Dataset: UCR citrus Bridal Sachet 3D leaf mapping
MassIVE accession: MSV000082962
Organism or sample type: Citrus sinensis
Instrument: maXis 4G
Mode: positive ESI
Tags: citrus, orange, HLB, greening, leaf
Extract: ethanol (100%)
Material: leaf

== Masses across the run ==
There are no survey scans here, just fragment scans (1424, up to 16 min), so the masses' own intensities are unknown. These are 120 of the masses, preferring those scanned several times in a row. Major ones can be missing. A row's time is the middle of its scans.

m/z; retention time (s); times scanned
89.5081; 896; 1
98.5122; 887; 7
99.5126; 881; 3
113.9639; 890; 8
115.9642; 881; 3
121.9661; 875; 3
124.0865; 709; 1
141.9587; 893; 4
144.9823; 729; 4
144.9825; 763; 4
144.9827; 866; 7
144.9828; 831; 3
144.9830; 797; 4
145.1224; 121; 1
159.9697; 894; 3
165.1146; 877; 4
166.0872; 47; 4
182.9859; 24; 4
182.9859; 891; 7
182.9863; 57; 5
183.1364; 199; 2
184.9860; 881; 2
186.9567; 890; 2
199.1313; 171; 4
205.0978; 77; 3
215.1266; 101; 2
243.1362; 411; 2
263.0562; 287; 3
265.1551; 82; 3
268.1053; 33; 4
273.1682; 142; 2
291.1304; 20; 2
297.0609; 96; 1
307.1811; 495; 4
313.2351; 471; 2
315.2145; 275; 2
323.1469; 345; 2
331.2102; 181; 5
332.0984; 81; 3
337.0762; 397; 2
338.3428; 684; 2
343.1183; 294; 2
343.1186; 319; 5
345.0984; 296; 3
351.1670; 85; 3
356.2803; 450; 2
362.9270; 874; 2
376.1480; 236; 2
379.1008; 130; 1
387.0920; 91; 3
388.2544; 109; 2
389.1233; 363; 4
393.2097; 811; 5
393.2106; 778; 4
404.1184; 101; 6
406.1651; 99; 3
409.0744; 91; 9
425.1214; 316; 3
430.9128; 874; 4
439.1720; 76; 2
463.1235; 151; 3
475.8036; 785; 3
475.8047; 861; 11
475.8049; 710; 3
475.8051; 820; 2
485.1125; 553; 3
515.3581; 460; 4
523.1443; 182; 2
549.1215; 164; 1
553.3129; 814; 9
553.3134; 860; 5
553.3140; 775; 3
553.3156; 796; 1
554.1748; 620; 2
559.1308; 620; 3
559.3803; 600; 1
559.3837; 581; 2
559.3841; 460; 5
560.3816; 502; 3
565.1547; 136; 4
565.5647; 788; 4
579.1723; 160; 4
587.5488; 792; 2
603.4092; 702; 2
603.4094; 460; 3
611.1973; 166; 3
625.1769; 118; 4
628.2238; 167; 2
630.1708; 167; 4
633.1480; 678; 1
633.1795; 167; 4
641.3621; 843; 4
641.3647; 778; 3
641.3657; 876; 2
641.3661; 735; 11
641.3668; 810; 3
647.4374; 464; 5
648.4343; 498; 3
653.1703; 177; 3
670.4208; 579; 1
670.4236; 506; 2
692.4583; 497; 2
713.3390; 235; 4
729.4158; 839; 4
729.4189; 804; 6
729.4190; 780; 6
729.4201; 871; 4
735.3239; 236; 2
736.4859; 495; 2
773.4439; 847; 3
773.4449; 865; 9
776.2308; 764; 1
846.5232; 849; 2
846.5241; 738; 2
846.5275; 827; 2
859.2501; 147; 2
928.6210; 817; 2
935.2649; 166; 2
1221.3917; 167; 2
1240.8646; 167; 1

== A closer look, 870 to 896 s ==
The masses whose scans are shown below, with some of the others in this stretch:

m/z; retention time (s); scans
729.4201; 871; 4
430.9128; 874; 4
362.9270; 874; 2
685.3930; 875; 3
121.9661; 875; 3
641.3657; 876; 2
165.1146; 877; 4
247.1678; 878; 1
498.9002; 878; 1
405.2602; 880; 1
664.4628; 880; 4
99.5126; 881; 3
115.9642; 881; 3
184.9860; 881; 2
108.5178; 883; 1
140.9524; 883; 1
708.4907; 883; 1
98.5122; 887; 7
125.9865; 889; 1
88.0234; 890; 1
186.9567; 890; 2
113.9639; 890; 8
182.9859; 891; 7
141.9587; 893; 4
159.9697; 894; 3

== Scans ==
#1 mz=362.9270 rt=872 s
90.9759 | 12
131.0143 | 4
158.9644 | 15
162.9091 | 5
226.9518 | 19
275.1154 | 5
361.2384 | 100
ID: Likely salt cluster ion. This scan alone may not settle the call.

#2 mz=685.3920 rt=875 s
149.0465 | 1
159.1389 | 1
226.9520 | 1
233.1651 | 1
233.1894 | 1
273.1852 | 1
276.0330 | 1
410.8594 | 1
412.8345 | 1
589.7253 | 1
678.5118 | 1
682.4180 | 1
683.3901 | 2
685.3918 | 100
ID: The ion is C34H62KO11+. Another ion of the same compound would help confirm this.

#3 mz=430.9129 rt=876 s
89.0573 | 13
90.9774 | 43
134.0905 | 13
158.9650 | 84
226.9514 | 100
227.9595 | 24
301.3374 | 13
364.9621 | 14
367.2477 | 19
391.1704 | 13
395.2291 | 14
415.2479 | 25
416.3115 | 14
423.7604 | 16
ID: Likely salt cluster ion. This scan alone may not settle the call.

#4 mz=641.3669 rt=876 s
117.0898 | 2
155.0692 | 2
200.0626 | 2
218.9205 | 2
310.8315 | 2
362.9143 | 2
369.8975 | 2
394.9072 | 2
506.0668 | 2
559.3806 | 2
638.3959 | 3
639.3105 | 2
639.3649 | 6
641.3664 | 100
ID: Best ion formula, uncertain: C32H58KO10+. Another ion of the same compound would help confirm this.

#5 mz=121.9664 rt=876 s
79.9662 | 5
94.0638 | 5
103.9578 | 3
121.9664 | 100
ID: Likely inorganic or metal-containing ion. This scan alone may not settle the call.

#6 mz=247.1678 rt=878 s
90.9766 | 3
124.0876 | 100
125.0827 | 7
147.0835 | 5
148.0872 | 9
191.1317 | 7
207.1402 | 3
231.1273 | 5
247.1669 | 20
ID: Best ion formula, uncertain: C12H19N6+.
Peak formulas, by exact mass:
  247.1669 = C12H19N6+ (precursor)
  148.0872 = C8H10N3+ (C4H9N3 lost)
  125.0827 = C5H9N4+
  124.0876 = C6H10N3+

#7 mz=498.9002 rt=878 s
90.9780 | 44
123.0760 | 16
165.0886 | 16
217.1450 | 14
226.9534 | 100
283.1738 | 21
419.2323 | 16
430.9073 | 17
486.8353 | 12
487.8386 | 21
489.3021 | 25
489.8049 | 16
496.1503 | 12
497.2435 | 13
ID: Likely salt cluster ion. This scan alone may not settle the call.

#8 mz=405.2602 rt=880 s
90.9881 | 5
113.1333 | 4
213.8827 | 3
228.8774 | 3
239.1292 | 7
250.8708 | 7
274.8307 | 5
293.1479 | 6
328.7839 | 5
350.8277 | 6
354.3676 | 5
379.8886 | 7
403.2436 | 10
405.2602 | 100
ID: The ion is C22H38NaO5+. Another ion of the same compound would help confirm this.

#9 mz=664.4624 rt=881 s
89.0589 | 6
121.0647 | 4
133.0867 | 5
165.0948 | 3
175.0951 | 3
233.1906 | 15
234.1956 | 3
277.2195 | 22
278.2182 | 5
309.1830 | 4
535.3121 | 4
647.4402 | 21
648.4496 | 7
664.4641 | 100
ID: Best ion formula, uncertain: C34H66NO11+.
Peak formulas, by exact mass:
  664.4641 = C34H66NO11+ (precursor)
  647.4402 = C34H63O11+ (NH3 lost)
  535.3121 = C26H47O11+
  309.1830 = C21H25O2+
  233.1906 = C16H25O+
  175.0951 = C8H15O4+
  133.0867 = C6H13O3+
  121.0647 = C8H9O+
  89.0589 = C4H9O2+
Candidates for C34H62O11 [M+NH4]+, with the chance of each:
  CC(C)(C)c1ccc(OCCOCCOCCOCCOCCOCCOCCOCCOCCOCCO)c(C(C)(C)C)c1, p=0.21
  CCCCCCCCc1ccc(OCCOCCOCCOCCOCCOCCOCCOCCOCCOCCO)cc1, p=0.11
  none of these, p=0.68

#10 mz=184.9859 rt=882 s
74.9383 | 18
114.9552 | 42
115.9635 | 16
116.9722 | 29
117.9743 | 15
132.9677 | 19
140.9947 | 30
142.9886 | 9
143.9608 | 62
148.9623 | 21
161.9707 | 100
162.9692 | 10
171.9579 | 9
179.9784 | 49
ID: Likely inorganic or metal-containing ion. This scan alone may not settle the call.

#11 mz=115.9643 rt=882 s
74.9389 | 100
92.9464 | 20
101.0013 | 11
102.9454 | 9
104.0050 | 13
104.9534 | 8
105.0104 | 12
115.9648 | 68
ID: Likely inorganic or metal-containing ion. This scan alone may not settle the call.

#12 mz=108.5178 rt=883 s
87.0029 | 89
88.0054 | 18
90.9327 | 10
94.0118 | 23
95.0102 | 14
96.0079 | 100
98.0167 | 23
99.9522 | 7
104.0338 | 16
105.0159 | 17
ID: Unknown.

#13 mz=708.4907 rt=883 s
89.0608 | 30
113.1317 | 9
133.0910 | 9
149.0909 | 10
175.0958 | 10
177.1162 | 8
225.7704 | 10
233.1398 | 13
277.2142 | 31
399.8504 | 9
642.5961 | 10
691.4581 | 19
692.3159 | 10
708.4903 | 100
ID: The ion is C36H70NO12+. This scan alone may not settle the call.

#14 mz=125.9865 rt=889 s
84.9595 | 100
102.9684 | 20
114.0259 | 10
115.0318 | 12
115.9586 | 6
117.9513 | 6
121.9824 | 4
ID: Reads as calcium adduct ion (CaC3H4NO2+).

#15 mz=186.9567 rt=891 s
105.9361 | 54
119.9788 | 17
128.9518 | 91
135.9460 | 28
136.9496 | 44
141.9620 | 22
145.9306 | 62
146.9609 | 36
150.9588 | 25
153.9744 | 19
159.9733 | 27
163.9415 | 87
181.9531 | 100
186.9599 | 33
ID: Likely inorganic or metal-containing ion.

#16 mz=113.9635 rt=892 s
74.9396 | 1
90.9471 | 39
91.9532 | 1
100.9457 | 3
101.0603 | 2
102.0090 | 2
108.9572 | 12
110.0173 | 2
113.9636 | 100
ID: Likely inorganic or metal-containing ion.

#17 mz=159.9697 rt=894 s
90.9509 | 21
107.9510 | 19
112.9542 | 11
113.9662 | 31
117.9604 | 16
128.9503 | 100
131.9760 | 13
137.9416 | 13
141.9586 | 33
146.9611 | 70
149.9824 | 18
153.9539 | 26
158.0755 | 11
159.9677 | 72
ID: Likely inorganic or metal-containing ion.

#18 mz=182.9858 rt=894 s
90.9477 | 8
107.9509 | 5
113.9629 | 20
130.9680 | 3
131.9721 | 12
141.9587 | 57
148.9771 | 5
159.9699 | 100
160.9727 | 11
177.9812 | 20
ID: Likely inorganic or metal-containing ion.

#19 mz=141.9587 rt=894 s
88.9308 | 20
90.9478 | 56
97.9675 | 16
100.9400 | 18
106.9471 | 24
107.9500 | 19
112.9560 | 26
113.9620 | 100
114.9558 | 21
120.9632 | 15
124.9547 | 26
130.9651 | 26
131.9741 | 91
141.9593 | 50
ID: Likely inorganic or metal-containing ion. This scan alone may not settle the call.

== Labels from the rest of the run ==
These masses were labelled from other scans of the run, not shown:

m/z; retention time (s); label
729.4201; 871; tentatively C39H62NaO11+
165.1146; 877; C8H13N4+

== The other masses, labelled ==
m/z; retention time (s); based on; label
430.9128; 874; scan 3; probably a salt cluster ion
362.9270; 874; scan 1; probably a salt cluster ion
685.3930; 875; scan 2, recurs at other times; probably C34H62KO11+ (perhaps background, or a peak's tail)
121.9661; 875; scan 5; probably an inorganic or metal-containing ion
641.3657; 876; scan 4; tentatively C32H58KO10+
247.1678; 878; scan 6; tentatively C12H19N6+
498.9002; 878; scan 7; probably a salt cluster ion
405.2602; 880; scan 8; probably C22H38NaO5+
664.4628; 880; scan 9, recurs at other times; tentatively C34H66NO11+ (perhaps background, or a peak's tail)
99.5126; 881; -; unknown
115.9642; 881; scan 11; probably an inorganic or metal-containing ion
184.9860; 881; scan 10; probably an inorganic or metal-containing ion
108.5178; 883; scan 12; unknown
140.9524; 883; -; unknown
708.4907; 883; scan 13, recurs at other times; probably C36H70NO12+ (perhaps background, or a peak's tail)
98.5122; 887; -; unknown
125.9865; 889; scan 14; probably a calcium adduct ion
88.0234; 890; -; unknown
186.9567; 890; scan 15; probably an inorganic or metal-containing ion
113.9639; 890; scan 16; probably an inorganic or metal-containing ion
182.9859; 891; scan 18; probably an inorganic or metal-containing ion
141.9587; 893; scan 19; probably an inorganic or metal-containing ion
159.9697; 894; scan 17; probably an inorganic or metal-containing ion